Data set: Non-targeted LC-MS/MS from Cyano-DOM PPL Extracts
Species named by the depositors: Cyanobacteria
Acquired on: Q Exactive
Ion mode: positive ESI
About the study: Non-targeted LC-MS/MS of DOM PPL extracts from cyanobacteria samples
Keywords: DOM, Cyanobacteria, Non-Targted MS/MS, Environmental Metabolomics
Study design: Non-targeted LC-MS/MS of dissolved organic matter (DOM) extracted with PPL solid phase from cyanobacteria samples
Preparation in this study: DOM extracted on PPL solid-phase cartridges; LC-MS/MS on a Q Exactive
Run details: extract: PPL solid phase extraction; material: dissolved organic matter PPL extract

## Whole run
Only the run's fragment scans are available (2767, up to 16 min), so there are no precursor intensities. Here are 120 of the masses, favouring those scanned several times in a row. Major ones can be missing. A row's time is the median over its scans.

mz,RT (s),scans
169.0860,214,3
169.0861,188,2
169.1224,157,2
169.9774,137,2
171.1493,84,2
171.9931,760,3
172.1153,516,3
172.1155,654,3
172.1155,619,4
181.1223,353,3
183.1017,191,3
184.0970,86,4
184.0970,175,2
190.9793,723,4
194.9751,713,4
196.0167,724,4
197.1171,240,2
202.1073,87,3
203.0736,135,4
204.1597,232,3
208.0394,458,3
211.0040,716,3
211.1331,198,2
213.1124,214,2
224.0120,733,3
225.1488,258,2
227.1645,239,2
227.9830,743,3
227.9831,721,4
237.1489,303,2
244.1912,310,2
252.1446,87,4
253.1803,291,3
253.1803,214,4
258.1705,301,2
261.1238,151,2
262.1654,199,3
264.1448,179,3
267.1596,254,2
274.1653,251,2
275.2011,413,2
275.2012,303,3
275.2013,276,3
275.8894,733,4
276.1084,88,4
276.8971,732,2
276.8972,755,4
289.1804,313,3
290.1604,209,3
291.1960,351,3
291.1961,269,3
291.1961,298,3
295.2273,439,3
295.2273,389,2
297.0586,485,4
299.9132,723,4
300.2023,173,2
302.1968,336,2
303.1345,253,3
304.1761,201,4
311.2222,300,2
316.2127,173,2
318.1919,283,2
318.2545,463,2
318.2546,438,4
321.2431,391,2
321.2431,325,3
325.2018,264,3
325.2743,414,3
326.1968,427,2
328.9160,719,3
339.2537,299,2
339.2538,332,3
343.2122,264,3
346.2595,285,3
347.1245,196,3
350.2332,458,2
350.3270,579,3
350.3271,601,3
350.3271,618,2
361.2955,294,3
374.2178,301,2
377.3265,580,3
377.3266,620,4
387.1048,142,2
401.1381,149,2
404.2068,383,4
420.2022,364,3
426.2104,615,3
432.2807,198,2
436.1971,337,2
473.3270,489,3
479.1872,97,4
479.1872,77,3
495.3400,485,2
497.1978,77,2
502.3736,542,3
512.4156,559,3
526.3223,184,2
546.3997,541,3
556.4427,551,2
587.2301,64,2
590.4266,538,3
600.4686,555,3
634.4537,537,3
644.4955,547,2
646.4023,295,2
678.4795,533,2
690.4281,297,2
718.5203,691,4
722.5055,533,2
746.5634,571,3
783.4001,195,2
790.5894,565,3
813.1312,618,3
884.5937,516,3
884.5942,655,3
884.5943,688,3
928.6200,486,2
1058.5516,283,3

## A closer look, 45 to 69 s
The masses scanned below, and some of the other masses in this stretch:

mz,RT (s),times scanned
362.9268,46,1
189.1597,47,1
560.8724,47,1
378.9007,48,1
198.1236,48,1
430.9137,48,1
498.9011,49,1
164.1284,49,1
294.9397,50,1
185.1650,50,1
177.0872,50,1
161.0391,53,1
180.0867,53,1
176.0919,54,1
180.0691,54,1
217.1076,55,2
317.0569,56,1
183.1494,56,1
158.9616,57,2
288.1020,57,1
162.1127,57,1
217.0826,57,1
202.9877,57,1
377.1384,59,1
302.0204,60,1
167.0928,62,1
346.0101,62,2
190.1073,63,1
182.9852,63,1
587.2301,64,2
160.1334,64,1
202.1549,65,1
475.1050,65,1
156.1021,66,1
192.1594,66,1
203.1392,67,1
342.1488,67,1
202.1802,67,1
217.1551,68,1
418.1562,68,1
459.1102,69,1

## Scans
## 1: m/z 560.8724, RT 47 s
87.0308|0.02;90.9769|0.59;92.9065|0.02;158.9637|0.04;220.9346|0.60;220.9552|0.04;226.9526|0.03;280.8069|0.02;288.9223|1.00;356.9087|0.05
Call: Reads as inorganic or metal-containing ion.

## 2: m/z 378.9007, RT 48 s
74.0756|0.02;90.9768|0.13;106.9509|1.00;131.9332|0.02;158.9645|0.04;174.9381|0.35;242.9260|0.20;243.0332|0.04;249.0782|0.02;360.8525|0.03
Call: Reads as inorganic or metal-containing ion.

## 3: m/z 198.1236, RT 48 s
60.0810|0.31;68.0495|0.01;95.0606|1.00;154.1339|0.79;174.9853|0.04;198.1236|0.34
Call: [M+H]+ of C9H15N3O2, probably Hercynine, C[N+](C)(C)C(Cc1cnc[nH]1)C(=O)[O-]. Likely class: Carboxylic acids and derivatives.
Annotated peaks:
198.1236 C9H16N3O2+ precursor
154.1339 C8H16N3+ (CO2 lost)
95.0606 C5H7N2+
60.0810 C3H10N+ protonated trimethylamine
Ranked candidates for C9H15N3O2 [M+H]+:
Hercynine, C[N+](C)(C)C(Cc1cnc[nH]1)C(=O)[O-] (71%)
none of these (29%)

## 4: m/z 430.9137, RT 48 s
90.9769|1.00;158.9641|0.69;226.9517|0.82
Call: Reads as salt cluster ion.

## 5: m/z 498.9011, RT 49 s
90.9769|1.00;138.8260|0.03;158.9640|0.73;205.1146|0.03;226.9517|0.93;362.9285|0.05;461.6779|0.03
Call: Reads as salt cluster ion.

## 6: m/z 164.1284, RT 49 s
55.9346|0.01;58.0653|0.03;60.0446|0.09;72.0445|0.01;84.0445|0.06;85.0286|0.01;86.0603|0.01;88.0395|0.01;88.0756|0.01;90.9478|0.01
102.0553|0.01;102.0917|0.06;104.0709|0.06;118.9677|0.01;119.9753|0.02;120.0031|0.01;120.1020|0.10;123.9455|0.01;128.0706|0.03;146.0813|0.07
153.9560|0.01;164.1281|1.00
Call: Tentatively tris(2-hydroxyethyl)-methylazanium, C[N+](CCO)(CCO)CCO (C7H18NO3, [M]+). Likely class: Organonitrogen compounds.
Annotated peaks:
164.1281 C7H18NO3+ precursor
120.1020 C5H14NO2+ (C2H4O lost)
104.0709 C4H10NO2+ (C3H8O lost)
102.0917 C5H12NO+ (C2H6O2 lost)
102.0553 C4H8NO2+
88.0756 C4H10NO+ (C3H8O2 lost)
88.0395 C3H6NO2+
86.0603 C4H8NO+
85.0286 C4H5O2+
84.0445 C4H6NO+
72.0445 C3H6NO+
60.0446 C2H6NO+
58.0653 C3H8N+
Ranked candidates for C7H18NO3 [M]+:
tris(2-hydroxyethyl)-methylazanium, C[N+](CCO)(CCO)CCO (70%)
none of these (30%)

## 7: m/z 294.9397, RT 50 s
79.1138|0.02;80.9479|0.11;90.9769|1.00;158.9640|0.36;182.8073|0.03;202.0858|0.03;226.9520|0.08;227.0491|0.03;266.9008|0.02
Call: Reads as salt cluster ion.

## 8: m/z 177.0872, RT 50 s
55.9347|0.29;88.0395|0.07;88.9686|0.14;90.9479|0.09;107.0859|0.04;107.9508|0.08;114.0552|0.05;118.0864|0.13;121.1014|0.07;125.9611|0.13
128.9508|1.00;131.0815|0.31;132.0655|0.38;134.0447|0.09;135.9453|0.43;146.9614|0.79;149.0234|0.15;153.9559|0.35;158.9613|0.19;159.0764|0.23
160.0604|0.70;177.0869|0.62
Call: Composition C6H13N2O4+; not identified further. Some main peaks are unassigned, so the spectrum may be mixed.

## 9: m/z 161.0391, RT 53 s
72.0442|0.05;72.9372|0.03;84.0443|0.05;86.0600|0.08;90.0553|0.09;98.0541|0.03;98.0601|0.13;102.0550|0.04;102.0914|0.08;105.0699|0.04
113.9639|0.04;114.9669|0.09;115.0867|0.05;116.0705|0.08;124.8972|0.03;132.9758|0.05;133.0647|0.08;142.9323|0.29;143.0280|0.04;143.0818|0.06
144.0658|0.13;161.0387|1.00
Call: Losses from the precursor: H2O to 143.0280. Small ions: 102.0550 C4H8NO2+, 86.0600 C4H8NO+, 84.0443 C4H6NO+, 72.0442 C3H6NO+. Commonly read as 84.0443 (glutamate or glutamine fragment), though other structures fit.

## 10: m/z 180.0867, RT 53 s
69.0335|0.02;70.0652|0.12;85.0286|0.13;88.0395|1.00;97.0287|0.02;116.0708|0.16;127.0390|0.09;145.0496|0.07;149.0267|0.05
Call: Composition C6H14NO5+; not identified further. Likely class: Carboxylic acids and derivatives.
Annotated peaks:
145.0496 C6H9O4+ (H2O + NH3 lost)
127.0390 C6H7O3+ (2 H2O + NH3 lost)
116.0708 C5H10NO2+ (CH2O2 + H2O lost)
88.0395 C3H6NO2+ (C3H8O3 lost)
85.0286 C4H5O2+
70.0652 C4H8N+

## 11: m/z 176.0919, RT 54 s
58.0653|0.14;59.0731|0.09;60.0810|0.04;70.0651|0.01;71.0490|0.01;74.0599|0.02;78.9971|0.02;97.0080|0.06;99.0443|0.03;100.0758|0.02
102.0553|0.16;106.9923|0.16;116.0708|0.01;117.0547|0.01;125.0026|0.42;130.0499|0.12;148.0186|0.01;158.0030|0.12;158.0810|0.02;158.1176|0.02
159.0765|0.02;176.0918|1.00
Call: Tentative composition C7H14NO4+.

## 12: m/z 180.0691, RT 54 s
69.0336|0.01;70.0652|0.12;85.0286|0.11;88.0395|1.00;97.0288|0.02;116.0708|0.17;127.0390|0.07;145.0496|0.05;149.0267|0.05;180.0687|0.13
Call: [M+H]+ of C6H13NO3S, probably 2-(methylamino)-4-methylsulfinylbutanoic acid, CNC(CC[S+](C)[O-])C(=O)O. Likely class: Carboxylic acids and derivatives.
Annotated peaks:
180.0687 C6H14NO3S+ precursor
149.0267 C5H9O3S+ (CH5N lost)
116.0708 C5H10NO2+ (piece *CCC(NC)C(=O)O)
88.0395 C3H6NO2+ (C3H8OS lost)
85.0286 C4H5O2+
70.0652 C4H8N+
Ranked candidates for C6H13NO3S [M+H]+:
2-(methylamino)-4-methylsulfinylbutanoic acid, CNC(CC[S+](C)[O-])C(=O)O (74%)
none of these (26%)

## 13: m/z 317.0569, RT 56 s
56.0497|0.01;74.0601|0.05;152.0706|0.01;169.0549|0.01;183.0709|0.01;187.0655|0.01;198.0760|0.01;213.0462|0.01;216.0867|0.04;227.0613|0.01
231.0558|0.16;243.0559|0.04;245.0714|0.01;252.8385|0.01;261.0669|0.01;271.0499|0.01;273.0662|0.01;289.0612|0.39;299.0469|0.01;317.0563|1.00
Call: Ranked ion formulas (unconfirmed): C13H14N2NaO4S+, score 0.17. Losses from the precursor: CO to 289.0612, C3H2O3 to 231.0558. Small ions: 74.0601 C3H8NO+.

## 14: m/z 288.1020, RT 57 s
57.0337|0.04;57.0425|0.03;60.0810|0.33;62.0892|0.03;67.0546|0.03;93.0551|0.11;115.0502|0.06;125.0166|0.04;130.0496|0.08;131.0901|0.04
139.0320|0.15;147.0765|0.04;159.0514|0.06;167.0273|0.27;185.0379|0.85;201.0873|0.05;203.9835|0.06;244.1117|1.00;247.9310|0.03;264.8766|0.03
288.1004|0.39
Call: Ranked ion formulas (unconfirmed): C11H18N3O4S+, score 0.41. Losses from the precursor: CO2 to 244.1117. Small ions: 130.0496 C5H8NO3+, 115.0502 C4H7N2O2+, 93.0551 C3H9O3+, 60.0810 C3H10N+.

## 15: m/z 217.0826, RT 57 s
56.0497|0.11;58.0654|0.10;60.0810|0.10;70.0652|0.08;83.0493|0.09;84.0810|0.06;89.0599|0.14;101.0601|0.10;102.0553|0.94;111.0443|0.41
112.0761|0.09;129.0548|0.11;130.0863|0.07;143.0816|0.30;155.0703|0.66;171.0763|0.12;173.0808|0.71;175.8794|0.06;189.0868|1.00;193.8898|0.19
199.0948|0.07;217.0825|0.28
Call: Likely formula C8H12N2O5 ([M+H]+, ion C8H13N2O5+).
Annotated peaks:
217.0825 C8H13N2O5+ precursor
189.0868 C7H13N2O4+ (CO lost)
171.0763 C7H11N2O3+ (CH2O2 lost)
143.0816 C6H11N2O2+ (C2H2O3 lost)
130.0863 C6H12NO2+ (C2HNO3 lost)
129.0548 C6H9O3+ (C2H4N2O2 lost)
112.0761 C6H10NO+
111.0443 C6H7O2+
102.0553 C4H8NO2+
101.0601 C5H9O2+
89.0599 C4H9O2+
84.0810 C5H10N+
83.0493 C5H7O+
70.0652 C4H8N+
60.0810 C3H10N+
58.0654 C3H8N+
56.0497 C3H6N+

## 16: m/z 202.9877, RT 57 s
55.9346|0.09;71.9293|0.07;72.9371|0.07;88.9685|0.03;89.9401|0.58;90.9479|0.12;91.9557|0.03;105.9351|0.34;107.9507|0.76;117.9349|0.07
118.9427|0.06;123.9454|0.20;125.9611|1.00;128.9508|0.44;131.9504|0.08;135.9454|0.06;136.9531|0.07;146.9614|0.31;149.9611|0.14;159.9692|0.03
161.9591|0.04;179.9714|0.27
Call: Reads as inorganic or metal-containing ion.

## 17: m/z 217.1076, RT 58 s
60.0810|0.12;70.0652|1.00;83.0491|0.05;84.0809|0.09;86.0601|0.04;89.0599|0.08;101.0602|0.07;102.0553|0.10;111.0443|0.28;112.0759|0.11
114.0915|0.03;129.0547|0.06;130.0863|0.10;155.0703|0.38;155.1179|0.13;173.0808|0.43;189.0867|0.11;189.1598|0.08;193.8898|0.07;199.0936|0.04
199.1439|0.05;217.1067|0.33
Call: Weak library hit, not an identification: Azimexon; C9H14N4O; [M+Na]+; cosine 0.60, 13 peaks. Small ions: 101.0602 C5H9O2+, 89.0599 C4H9O2+, 84.0809 C5H10N+, 70.0652 C4H8N+, 60.0810 C3H10N+. Commonly read as 70.0652 (proline immonium), though other structures fit.

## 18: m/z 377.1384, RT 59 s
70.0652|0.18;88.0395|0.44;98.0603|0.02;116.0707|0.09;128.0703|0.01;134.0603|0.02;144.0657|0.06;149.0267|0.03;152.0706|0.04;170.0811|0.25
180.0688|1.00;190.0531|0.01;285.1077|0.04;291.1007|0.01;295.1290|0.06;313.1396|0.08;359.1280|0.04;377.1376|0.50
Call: Ranked ion formulas (unconfirmed): C15H25N2O7S+, score 0.55. Top candidate: [M+H]+ of C15H24N2O7S. Assuming C15H25N2O7S+: assigned ions: 313.1396 C14H21N2O6+, 295.1290 C14H19N2O5+, 180.0688 C6H14NO3S+, 170.0811 C8H12NO3+, 152.0706 C8H10NO2+, 144.0657 C6H10NO3+, 116.0707 C5H10NO2+, 88.0395 C3H6NO2+, 70.0652 C4H8N+.

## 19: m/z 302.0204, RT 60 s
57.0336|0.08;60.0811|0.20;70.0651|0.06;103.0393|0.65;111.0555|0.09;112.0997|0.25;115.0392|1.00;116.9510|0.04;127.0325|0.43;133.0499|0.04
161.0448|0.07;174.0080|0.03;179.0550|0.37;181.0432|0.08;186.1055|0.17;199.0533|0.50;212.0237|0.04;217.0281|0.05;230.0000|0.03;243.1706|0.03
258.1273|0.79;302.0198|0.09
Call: Small ions: 111.0555 C5H7N2O+, 70.0651 C4H8N+, 60.0811 C3H10N+, 57.0336 C3H5O+.

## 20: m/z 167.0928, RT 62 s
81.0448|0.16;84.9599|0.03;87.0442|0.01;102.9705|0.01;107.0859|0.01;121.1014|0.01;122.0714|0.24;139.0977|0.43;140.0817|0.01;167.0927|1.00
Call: Tentatively 4-amino-5-formamidomethyl-2-methylpyrimidine, Cc1ncc(CNC=O)c(N)n1 (C7H10N4O, [M+H]+).
Annotated peaks:
167.0927 C7H11N4O+ precursor
139.0977 C6H11N4+ (CO lost)
122.0714 C6H8N3+ (CH3NO lost)
81.0448 C4H5N2+ (C3H6N2O lost)
Ranked candidates for C7H10N4O [M+H]+:
4-amino-5-formamidomethyl-2-methylpyrimidine, Cc1ncc(CNC=O)c(N)n1 (65%)
none of these (35%)

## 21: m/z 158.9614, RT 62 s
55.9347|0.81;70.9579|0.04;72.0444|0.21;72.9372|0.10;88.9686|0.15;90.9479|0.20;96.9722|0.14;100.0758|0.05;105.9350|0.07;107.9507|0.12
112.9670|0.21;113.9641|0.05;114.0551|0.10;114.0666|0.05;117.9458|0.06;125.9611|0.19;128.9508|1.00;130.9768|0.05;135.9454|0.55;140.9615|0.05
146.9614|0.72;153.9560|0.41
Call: Reads as salt cluster ion.

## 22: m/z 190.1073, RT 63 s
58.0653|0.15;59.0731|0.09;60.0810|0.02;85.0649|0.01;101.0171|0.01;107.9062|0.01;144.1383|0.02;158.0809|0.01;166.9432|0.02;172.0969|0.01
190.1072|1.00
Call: Composition C8H16NO4+; not identified further. Likely class: Carboxylic acids and derivatives.
Annotated peaks:
190.1072 C8H16NO4+ precursor
85.0649 C5H9O+
60.0810 C3H10N+
58.0653 C3H8N+

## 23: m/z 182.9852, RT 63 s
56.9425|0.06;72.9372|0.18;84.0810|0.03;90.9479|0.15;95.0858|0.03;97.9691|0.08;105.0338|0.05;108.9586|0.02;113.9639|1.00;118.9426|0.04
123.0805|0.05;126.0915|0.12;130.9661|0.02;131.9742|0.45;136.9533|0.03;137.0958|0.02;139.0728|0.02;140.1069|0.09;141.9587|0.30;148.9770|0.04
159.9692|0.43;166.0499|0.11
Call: Reads as inorganic or metal-containing ion.

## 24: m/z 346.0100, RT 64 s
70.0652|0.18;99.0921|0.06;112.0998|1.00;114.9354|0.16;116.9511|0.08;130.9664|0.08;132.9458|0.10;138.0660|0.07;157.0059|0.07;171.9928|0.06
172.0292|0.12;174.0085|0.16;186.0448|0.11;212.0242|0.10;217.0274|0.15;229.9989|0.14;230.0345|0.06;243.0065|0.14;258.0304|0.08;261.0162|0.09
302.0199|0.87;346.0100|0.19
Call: Likely iron adduct ion: FeC10H14N2O8+.

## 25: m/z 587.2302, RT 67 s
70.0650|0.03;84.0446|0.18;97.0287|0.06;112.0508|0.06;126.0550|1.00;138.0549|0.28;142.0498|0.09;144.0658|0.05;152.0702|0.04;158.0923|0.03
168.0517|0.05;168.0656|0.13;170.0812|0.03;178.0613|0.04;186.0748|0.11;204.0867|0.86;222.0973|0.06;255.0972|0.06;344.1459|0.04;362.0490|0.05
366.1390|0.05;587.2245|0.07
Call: Likely formula C22H38N2O16 ([M+H]+, ion C22H39N2O16+). Likely class: Organooxygen compounds.
Annotated peaks:
587.2245 C22H39N2O16+ precursor
366.1390 C14H24NO10+
255.0972 C11H15N2O5+
222.0973 C8H16NO6+
204.0867 C8H14NO5+
168.0656 C8H10NO3+
152.0702 C8H10NO2+
144.0658 C6H10NO3+
142.0498 C6H8NO3+
138.0549 C7H8NO2+
126.0550 C6H8NO2+
97.0287 C5H5O2+
84.0446 C4H6NO+
Ranked candidates for C22H38N2O16 [M+H]+:
beta-Gal-(1->3)-[beta-GlcNAc-(1->6)]-GalNAc, CC(=O)NC1C(OCC2OC(O)C(NC(C)=O)C(OC3OC(CO)C(O)C(O)C3O)C2O)OC(CO)C(O)C1O (22%)
none of these (78%)

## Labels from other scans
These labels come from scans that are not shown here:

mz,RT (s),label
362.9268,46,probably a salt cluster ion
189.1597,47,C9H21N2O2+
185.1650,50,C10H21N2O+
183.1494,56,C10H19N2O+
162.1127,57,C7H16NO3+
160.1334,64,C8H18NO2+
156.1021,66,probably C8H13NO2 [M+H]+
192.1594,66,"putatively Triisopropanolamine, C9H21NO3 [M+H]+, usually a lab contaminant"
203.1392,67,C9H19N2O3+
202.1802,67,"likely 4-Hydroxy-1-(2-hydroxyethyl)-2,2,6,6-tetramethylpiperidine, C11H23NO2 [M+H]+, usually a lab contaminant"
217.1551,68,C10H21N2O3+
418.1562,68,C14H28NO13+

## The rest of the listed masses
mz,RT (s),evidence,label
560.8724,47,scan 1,probably an inorganic or metal-containing ion
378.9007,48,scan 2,probably an inorganic or metal-containing ion
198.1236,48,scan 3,"likely Hercynine, C9H15N3O2 [M+H]+"
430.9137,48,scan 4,probably a salt cluster ion
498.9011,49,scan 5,probably a salt cluster ion
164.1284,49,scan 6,"tentatively tris(2-hydroxyethyl)-methylazanium, C7H18NO3 [M]+, usually a lab contaminant"
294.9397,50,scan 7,probably a salt cluster ion
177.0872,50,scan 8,probably C6H13N2O4+ (the spectrum may be mixed)
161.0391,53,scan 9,unknown
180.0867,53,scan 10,C6H14NO5+
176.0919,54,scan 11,tentatively C7H14NO4+
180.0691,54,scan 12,"likely 2-(methylamino)-4-methylsulfinylbutanoic acid, C6H13NO3S [M+H]+"
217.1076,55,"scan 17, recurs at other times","unknown (perhaps background, or a peak's tail)"
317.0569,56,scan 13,unknown
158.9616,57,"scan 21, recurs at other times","probably a salt cluster ion (perhaps background, or a peak's tail)"
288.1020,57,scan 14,unknown
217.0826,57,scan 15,probably C8H12N2O5 [M+H]+
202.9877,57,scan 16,probably an inorganic or metal-containing ion
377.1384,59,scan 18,unknown
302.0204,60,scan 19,unknown
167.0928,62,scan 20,"tentatively 4-amino-5-formamidomethyl-2-methylpyrimidine, C7H10N4O [M+H]+"
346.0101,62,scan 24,probably an iron adduct ion
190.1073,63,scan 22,C8H16NO4+
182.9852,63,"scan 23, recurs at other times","probably an inorganic or metal-containing ion (perhaps background, or a peak's tail)"
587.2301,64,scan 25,probably C22H38N2O16 [M+H]+
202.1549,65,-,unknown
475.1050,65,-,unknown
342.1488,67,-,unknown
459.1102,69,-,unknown